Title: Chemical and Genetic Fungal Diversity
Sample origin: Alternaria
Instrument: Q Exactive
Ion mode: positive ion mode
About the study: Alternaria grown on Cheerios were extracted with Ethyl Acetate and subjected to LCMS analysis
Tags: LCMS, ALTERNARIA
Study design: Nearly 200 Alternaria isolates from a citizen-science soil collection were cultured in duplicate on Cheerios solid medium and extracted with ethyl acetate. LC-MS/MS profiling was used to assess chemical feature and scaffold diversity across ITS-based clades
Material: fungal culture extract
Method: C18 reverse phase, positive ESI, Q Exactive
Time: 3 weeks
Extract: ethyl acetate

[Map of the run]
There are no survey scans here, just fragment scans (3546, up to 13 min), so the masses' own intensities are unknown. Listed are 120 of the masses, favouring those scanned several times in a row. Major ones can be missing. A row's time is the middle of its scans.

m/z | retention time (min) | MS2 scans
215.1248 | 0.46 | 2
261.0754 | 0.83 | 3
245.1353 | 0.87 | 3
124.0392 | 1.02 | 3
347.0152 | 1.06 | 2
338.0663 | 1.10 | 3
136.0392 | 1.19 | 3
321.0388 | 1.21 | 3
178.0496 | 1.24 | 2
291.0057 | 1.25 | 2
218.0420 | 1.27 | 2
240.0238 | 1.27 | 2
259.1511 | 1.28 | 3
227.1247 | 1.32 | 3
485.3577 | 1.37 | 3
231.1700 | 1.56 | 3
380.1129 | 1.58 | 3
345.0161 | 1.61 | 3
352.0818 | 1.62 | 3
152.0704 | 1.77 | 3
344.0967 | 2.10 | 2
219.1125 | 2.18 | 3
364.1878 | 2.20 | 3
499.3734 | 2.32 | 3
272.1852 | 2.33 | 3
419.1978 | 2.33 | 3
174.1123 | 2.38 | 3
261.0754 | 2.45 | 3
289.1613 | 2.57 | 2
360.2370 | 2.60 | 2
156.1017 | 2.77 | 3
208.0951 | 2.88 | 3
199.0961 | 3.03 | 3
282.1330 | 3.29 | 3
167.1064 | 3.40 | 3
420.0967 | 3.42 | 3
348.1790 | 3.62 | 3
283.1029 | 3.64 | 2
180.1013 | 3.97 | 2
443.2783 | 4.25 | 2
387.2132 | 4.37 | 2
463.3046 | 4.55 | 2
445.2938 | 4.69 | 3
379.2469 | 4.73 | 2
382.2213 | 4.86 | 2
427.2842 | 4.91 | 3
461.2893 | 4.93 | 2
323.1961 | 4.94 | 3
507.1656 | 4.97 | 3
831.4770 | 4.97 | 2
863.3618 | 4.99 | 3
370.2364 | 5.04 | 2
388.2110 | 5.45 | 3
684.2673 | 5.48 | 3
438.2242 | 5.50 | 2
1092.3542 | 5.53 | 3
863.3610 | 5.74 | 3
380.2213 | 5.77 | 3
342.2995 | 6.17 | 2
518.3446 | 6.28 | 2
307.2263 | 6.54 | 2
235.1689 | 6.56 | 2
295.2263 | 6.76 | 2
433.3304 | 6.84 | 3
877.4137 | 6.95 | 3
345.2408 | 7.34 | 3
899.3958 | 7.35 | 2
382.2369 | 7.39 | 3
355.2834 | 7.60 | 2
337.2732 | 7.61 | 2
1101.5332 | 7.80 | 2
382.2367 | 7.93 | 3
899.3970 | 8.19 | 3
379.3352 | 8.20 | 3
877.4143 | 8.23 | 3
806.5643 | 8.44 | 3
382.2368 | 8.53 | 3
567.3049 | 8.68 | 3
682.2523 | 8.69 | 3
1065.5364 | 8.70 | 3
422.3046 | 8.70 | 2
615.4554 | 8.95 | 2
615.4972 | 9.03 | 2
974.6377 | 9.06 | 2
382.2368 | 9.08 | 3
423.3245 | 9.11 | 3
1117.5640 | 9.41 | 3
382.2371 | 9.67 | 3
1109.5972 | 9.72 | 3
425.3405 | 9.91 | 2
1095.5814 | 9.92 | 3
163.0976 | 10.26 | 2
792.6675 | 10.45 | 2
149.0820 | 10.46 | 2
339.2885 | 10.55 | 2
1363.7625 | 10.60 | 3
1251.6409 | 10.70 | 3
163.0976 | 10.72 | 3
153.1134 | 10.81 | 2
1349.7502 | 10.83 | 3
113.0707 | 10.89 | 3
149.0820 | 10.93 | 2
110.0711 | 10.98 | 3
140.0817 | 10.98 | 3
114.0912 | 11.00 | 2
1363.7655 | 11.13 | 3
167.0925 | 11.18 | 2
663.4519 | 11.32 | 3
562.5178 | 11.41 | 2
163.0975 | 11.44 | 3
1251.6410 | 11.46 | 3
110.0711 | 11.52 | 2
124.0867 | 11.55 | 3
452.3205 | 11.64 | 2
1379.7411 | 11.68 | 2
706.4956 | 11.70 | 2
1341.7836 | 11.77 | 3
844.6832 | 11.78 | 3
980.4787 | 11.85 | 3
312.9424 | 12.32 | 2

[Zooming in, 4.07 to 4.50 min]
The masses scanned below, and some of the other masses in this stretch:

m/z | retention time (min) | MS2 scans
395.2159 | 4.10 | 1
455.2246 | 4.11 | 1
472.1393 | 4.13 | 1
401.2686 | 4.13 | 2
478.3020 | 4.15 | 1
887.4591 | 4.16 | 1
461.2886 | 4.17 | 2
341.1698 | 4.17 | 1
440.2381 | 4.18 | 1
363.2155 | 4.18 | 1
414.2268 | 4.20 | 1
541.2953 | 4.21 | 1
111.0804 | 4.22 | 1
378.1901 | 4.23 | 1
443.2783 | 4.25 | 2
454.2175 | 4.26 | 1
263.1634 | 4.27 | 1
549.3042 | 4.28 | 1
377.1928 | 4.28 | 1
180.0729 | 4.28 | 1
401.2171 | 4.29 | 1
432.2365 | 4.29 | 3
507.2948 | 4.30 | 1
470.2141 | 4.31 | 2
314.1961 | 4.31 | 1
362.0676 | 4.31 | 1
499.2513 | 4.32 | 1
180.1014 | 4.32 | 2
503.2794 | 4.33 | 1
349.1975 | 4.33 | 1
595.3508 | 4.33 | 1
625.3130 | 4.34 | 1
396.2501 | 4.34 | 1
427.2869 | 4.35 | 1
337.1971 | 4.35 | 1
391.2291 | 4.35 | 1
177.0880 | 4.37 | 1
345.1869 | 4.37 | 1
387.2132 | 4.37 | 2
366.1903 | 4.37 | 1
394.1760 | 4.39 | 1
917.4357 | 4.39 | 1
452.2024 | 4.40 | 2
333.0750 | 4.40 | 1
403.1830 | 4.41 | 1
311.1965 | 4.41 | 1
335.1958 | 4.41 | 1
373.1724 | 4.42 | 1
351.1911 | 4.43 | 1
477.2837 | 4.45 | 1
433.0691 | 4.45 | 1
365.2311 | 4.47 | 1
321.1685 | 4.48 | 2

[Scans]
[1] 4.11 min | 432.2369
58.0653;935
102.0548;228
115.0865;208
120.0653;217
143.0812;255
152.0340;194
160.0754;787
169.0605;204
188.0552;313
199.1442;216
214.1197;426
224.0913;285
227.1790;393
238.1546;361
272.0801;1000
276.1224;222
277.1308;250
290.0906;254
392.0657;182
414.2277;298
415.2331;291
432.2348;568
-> Mass differences fit H2O to 414.2277. By mass alone: 169.0605 C7H9N2O3+, 143.0812 C6H11N2O2+, 120.0653 C4H10NO3+, 115.0865 C5H11N2O+, 102.0548 C4H8NO2+, 58.0653 C3H8N+.

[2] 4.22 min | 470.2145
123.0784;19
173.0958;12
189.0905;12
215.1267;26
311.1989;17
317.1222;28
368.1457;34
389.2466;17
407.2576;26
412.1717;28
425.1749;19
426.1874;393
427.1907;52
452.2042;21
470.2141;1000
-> Tentative composition C24H33NNaO7+. This ion alone may not settle the call. Confidence 0.68.
Annotated peaks:
123.0784 C6H12NaO+
215.1267 C11H19O4+
311.1989 C21H27O2+
368.1457 C19H23NNaO5+
412.1717 C21H27NNaO6+ (loss of C3H6O)
426.1874 C22H29NNaO6+ (loss of C2H4O)
452.2042 C24H31NNaO6+ (loss of H2O)
470.2141 C24H33NNaO7+ precursor

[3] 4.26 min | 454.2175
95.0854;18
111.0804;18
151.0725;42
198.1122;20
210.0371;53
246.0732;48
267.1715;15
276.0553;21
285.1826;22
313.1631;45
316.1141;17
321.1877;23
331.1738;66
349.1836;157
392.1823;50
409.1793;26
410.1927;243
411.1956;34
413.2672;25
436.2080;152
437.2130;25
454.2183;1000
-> C24H33NNaO6+; most likely C24H33NO6 as [M+Na]+. No structure assigned. Confidence 0.90.
Annotated peaks:
95.0854 C7H11+
111.0804 C7H11O+
151.0725 C7H12NaO2+
198.1122 C10H16NO3+
210.0371 C7H9NNaO5+
246.0732 C11H13NNaO4+
267.1715 C17H24NaO+
285.1826 C17H26NaO2+
313.1631 C16H25O6+
316.1141 C15H19NNaO5+
331.1738 C17H26NNaO4+•
392.1823 C22H27NNaO4+ (loss of C2H6O2)
410.1927 C22H29NNaO5+ (loss of C2H4O)
436.2080 C24H31NNaO5+ (loss of H2O)
454.2183 C24H33NNaO6+ precursor

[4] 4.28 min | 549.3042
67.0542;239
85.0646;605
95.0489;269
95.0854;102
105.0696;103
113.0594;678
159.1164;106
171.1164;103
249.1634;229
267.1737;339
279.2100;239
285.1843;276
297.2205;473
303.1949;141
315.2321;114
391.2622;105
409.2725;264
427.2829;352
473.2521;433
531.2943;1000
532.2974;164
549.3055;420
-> Composition C30H45O9+; not identified further. Confidence 0.99. Class: Steroids and steroid derivatives.
Annotated peaks:
67.0542 C5H7+
85.0646 C5H9O+
95.0489 C6H7O+
95.0854 C7H11+
105.0696 C8H9+
113.0594 C6H9O2+
159.1164 C12H15+
171.1164 C13H15+
249.1634 C19H21+
267.1737 C19H23O+
279.2100 C21H27+
285.1843 C19H25O2+
297.2205 C21H29O+
303.1949 C19H27O3+
315.2321 C21H31O2+
391.2622 C27H35O2+
409.2725 C27H37O3+
427.2829 C27H39O4+
473.2521 C27H37O7+ (loss of C3H8O2)
531.2943 C30H43O8+ (loss of H2O)
549.3055 C30H45O9+ precursor

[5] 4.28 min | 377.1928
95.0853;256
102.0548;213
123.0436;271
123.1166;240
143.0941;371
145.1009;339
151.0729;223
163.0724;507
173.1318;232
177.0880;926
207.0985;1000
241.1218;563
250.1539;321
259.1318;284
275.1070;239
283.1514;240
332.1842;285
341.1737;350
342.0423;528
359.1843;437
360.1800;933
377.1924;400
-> Tentative composition C19H30NaO6+. Confidence 0.82.
Annotated peaks:
95.0853 C7H11+
123.0436 C7H7O2+
123.1166 C9H15+
145.1009 C11H13+
151.0729 C7H12NaO2+
163.0724 C8H12NaO2+
173.1318 C13H17+
177.0880 C9H14NaO2+
207.0985 C10H16NaO3+
241.1218 C16H17O2+
259.1318 C16H19O3+
283.1514 C13H24NaO5+ (loss of C6H6O)
377.1924 C19H30NaO6+ precursor

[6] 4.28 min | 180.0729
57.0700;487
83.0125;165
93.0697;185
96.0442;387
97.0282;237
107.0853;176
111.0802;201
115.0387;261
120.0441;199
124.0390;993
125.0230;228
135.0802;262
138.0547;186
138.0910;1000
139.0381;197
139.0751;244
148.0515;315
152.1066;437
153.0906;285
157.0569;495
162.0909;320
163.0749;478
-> By mass alone: 107.0853 C8H11+, 97.0282 C5H5O2+, 96.0442 C5H6NO+, 83.0125 C4H3O2+, 57.0700 C4H9+.

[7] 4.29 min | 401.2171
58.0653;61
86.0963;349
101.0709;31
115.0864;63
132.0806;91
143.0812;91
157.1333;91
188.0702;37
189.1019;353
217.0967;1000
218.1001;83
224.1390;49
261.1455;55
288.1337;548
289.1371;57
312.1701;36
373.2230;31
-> Tentatively CC(C)CC1NC(=O)C(C)NC(=O)CNC(=O)C(=Cc2ccccc2)N(C)C1=O or a related isomer (C21H28N4O4, [M+H]+). Confidence 0.51.
Chance of each structure for C21H28N4O4 [M+H]+:
CC(C)CC1NC(=O)C(C)NC(=O)CNC(=O)C(=Cc2ccccc2)N(C)C1=O: 0.22
CCC(C)C1NC(=O)C(C)NC(=O)CNC(=O)C(=Cc2ccccc2)N(C)C1=O (in silico): 0.03
not listed: 0.75
Annotated peaks:
58.0653 C3H8N+
86.0963 C5H12N+
115.0864 C5H11N2O+
132.0806 C9H10N+
143.0812 C6H11N2O2+
157.1333 C8H17N2O+
189.1019 C11H13N2O+
217.0967 C12H13N2O2+
224.1390 C11H18N3O2+
288.1337 C15H18N3O3+

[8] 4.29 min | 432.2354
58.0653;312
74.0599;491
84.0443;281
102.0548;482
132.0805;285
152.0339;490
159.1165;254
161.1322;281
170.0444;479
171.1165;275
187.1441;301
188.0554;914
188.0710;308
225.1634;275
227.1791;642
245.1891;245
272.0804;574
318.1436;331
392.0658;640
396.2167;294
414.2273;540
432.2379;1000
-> Tentative composition C24H34NO6+. This scan alone may not settle the call. Confidence 0.63.
Annotated peaks:
58.0653 C3H8N+
74.0599 C3H8NO+
84.0443 C4H6NO+
102.0548 C4H8NO2+
132.0805 C9H10N+
152.0339 C7H6NO3+
159.1165 C12H15+
161.1322 C12H17+
170.0444 C7H8NO4+
171.1165 C13H15+
188.0554 C7H10NO5+
188.0710 C11H10NO2+
225.1634 C17H21+
227.1791 C17H23+
245.1891 C17H25O+
396.2167 C24H30NO4+ (loss of 2 H2O)
414.2273 C24H32NO5+ (loss of H2O)
432.2379 C24H34NO6+ precursor

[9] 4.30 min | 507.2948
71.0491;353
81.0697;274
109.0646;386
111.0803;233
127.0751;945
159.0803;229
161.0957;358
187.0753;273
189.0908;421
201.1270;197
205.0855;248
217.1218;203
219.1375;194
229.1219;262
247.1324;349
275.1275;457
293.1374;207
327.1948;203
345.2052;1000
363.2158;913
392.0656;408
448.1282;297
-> Tentative composition C28H43O8+. Confidence 0.81.
Annotated peaks:
71.0491 C4H7O+
81.0697 C6H9+
109.0646 C7H9O+
111.0803 C7H11O+
127.0751 C7H11O2+
159.0803 C11H11O+
161.0957 C11H13O+
187.0753 C12H11O2+
189.0908 C12H13O2+
201.1270 C14H17O+
205.0855 C12H13O3+
217.1218 C14H17O2+
219.1375 C14H19O2+
229.1219 C15H17O2+
247.1324 C15H19O3+
275.1275 C16H19O4+
293.1374 C16H21O5+
327.1948 C21H27O3+
345.2052 C21H29O4+
363.2158 C21H31O5+

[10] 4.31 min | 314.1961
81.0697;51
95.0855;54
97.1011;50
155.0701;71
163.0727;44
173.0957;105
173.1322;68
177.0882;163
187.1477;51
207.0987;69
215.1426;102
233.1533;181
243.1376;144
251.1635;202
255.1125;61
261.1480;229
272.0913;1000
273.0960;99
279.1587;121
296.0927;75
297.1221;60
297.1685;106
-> C16H28NO5+; most likely C16H24O5 as [M+NH4]+. No structure assigned.

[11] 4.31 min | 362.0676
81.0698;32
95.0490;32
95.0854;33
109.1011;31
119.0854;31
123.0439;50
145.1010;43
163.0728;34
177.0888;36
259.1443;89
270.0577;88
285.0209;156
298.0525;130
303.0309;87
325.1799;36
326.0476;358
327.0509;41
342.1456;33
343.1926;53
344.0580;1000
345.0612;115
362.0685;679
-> C17H16NO6S+; most likely C17H15NO6S as [M+H]+. No structure assigned. Confidence 0.82.
Annotated peaks:
123.0439 C7H7O2+
145.1010 C11H13+
270.0577 C15H12NO2S+ (loss of C2H4O4)
285.0209 C15H9O4S+ (loss of C2H7NO2)
298.0525 C16H12NO3S+ (loss of CH2O2 + H2O)
303.0309 C15H11O5S+ (loss of C2H5NO)
326.0476 C17H12NO4S+ (loss of 2 H2O)
344.0580 C17H14NO5S+ (loss of H2O)
362.0685 C17H16NO6S+ precursor

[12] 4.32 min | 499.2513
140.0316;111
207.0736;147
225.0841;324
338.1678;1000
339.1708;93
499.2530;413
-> Tentative composition C24H36N4NaO6+. Confidence 0.54.
Annotated peaks:
140.0316 C4H7NNaO3+
207.0736 C8H12N2NaO3+
225.0841 C8H14N2NaO4+
338.1678 C14H25N3NaO5+
499.2530 C24H36N4NaO6+ precursor

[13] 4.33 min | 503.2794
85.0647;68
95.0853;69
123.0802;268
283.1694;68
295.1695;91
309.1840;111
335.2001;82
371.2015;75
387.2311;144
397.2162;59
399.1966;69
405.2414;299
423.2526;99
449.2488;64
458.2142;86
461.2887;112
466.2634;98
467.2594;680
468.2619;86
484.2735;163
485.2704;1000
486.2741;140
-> Mass differences fit H2O to 485.2704, 2 H2O to 467.2594. By mass alone: 123.0802 C8H11O+, 95.0853 C7H11+, 85.0647 C5H9O+. Formula candidates: C27H44NaO5S+ 0.19.

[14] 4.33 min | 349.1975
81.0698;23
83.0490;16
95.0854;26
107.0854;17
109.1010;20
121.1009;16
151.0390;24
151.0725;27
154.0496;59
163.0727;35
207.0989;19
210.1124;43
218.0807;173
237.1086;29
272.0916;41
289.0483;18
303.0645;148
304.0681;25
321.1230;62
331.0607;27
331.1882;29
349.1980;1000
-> Tentative composition C18H30NaO5+. This scan alone may not settle the call.

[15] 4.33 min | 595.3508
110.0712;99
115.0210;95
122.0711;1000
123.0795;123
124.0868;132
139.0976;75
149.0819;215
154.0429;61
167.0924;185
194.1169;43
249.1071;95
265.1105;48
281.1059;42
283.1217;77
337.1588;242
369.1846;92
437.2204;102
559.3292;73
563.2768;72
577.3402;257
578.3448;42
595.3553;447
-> Mass differences fit H2O to 577.3402. By mass alone: 167.0924 C7H11N4O+, 149.0819 C7H9N4+, 139.0976 C6H11N4+, 124.0868 C6H10N3+, 122.0711 C6H8N3+, 110.0712 C5H8N3+.

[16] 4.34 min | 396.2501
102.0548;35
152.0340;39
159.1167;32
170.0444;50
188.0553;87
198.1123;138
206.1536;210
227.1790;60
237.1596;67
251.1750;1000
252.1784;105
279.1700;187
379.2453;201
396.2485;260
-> Tentative composition C20H34N3O5+. Confidence 0.73.
Annotated peaks:
170.0444 C7H8NO4+
188.0553 C7H10NO5+
198.1123 C10H16NO3+
206.1536 C13H20NO+
227.1790 C17H23+
237.1596 C13H21N2O2+
251.1750 C14H23N2O2+
279.1700 C15H23N2O3+
379.2453 C20H33N3O4+•
396.2485 C20H34N3O5+ precursor

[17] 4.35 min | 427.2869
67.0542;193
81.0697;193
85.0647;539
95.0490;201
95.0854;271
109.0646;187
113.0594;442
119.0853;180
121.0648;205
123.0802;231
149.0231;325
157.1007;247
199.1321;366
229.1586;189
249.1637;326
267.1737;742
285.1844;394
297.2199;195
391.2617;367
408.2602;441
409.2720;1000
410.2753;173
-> By mass alone: 157.1007 C12H13+, 123.0802 C8H11O+, 121.0648 C8H9O+, 119.0853 C9H11+, 113.0594 C6H9O2+, 109.0646 C7H9O+, 95.0854 C7H11+, 95.0490 C6H7O+, 85.0647 C5H9O+, 81.0697 C6H9+, 67.0542 C5H7+.

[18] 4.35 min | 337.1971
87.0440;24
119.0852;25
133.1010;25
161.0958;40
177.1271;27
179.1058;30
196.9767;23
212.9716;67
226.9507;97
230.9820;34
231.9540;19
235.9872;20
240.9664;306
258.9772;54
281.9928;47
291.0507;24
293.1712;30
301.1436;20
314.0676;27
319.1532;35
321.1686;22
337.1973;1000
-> Tentative composition C15H25N6O3+. This scan alone may not settle the call.

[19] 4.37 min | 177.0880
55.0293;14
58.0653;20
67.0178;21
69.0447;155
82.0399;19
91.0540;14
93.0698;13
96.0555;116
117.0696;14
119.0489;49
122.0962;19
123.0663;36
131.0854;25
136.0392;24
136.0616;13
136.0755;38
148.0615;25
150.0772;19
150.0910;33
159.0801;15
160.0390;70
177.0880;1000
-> C7H9N6+; most likely C7H8N6 as [M+H]+. No structure assigned. Confidence 0.70.
Annotated peaks:
55.0293 C2H3N2+
69.0447 C3H5N2+
82.0399 C3H4N3+ (loss of C4H5N3)
96.0555 C4H6N3+ (loss of C3H3N3)
123.0663 C5H7N4+ (loss of C2H2N2)
136.0616 C5H6N5+ (loss of C2H3N)
148.0615 C6H6N5+ (loss of CH3N)
150.0772 C6H8N5+ (loss of HCN)
177.0880 C7H9N6+ precursor

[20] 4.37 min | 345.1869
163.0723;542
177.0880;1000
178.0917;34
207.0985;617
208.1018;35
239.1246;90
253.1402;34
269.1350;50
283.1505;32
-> Tentative composition C13H25N6O5+. This ion alone may not settle the call. Confidence 0.77.
Annotated peaks:
163.0723 C6H7N6+
177.0880 C7H9N6+
239.1246 C9H15N6O2+
269.1350 C10H17N6O3+ (loss of C3H8O2)

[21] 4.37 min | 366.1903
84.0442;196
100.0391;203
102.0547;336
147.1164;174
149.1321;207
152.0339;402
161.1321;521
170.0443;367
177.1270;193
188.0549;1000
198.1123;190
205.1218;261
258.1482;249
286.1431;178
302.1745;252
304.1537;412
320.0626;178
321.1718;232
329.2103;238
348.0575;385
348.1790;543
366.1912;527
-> C19H28NO6+; most likely C19H27NO6 as [M+H]+. No structure assigned. Confidence 0.94.
Annotated peaks:
84.0442 C4H6NO+
100.0391 C4H6NO2+
102.0547 C4H8NO2+
147.1164 C11H15+
149.1321 C11H17+
152.0339 C7H6NO3+
161.1321 C12H17+
170.0443 C7H8NO4+
177.1270 C12H17O+
188.0549 C7H10NO5+
198.1123 C10H16NO3+
205.1218 C13H17O2+
258.1482 C16H20NO2+
286.1431 C17H20NO3+
302.1745 C18H24NO3+ (loss of CH2O2 + H2O)
304.1537 C17H22NO4+ (loss of C2H6O2)
348.1790 C19H26NO5+ (loss of H2O)
366.1912 C19H28NO6+ precursor

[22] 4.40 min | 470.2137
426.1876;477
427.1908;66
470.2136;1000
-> C24H33NNaO7+; most likely C24H33NO7 as [M+Na]+. No structure assigned. Confidence 0.81.
Annotated peaks:
426.1876 C22H29NNaO6+ (loss of C2H4O)
470.2136 C24H33NNaO7+ precursor

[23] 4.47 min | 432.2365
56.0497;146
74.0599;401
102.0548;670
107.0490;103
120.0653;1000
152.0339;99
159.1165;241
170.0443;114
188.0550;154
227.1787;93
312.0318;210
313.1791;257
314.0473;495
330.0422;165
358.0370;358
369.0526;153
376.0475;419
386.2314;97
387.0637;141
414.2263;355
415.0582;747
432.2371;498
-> Tentative composition C24H34NO6+. Confidence 0.59.
Annotated peaks:
56.0497 C3H6N+
74.0599 C3H8NO+
102.0548 C4H8NO2+
107.0490 C7H7O+
120.0653 C4H10NO3+
152.0339 C7H6NO3+
159.1165 C12H15+
170.0443 C7H8NO4+
188.0550 C7H10NO5+
227.1787 C17H23+
313.1791 C20H25O3+
386.2314 C23H32NO4+ (loss of CH2O2)
414.2263 C24H32NO5+ (loss of H2O)
432.2371 C24H34NO6+ precursor

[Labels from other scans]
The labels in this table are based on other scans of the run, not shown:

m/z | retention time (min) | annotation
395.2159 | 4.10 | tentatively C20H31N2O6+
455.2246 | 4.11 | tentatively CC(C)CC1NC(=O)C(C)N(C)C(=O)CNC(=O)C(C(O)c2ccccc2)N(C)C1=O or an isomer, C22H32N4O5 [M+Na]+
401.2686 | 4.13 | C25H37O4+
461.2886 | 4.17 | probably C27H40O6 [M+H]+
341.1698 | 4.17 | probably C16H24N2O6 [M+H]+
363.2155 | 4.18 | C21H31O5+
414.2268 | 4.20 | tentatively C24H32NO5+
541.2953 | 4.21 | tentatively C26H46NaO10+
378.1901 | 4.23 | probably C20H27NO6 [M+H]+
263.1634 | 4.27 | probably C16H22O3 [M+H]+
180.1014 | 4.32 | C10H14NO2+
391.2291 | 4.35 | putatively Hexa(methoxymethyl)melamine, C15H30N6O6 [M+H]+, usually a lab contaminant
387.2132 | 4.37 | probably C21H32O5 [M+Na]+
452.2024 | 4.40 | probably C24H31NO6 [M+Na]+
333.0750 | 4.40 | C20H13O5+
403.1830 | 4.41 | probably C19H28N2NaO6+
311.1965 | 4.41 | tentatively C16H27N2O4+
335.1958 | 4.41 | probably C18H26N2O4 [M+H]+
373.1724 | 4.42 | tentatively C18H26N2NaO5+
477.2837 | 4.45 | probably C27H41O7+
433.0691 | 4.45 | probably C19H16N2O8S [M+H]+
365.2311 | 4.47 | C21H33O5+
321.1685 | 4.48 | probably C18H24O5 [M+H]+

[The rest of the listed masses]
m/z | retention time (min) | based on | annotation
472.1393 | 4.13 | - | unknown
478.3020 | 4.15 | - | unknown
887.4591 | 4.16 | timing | probably [2M+Na]+ of the molecule that gives 455.2246 (C22H32N4O5)
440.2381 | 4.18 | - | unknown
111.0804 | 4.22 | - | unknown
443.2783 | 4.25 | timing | probably [M+H-H2O]+ of the molecule that gives 461.2886 (C27H40O6)
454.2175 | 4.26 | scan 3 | probably C24H33NO6 [M+Na]+
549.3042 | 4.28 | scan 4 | C30H45O9+
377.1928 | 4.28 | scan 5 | tentatively C19H30NaO6+
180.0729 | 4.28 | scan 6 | unknown
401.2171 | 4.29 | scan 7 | tentatively CC(C)CC1NC(=O)C(C)NC(=O)CNC(=O)C(=Cc2ccccc2)N(C)C1=O or an isomer, C21H28N4O4 [M+H]+
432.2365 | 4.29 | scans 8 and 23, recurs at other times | tentatively C24H34NO6+ (perhaps background, or a peak's tail)
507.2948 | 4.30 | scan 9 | tentatively C28H43O8+
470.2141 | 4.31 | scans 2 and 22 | probably C24H33NO7 [M+Na]+
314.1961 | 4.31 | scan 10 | probably C16H24O5 [M+NH4]+
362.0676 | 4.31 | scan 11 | probably C17H15NO6S [M+H]+
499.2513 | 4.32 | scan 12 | tentatively C24H36N4NaO6+
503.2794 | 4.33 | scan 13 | unknown
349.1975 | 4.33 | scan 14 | tentatively C18H30NaO5+
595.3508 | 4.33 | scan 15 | unknown
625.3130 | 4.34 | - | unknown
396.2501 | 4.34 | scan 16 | tentatively C20H34N3O5+
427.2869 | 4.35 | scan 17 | unknown
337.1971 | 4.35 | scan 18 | tentatively C15H25N6O3+
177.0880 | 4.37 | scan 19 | probably C7H8N6 [M+H]+
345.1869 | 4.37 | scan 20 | tentatively C13H25N6O5+
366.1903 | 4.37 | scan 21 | probably C19H27NO6 [M+H]+
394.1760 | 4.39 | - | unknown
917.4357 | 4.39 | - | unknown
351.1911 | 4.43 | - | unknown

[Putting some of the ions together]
- At 4.11 min, 2 masses probably come from one molecule, tentatively CC(C)CC1NC(=O)C(C)N(C)C(=O)CNC(=O)C(C(O)c2ccccc2)N(C)C1=O or an isomer (C22H32N4O5): 455.2246 [M+Na]+ and 887.4591 [2M+Na]+.
- At 4.17 min, 2 masses probably come from one molecule, C27H40O6: 461.2886 [M+H]+ and 443.2783 [M+H-H2O]+.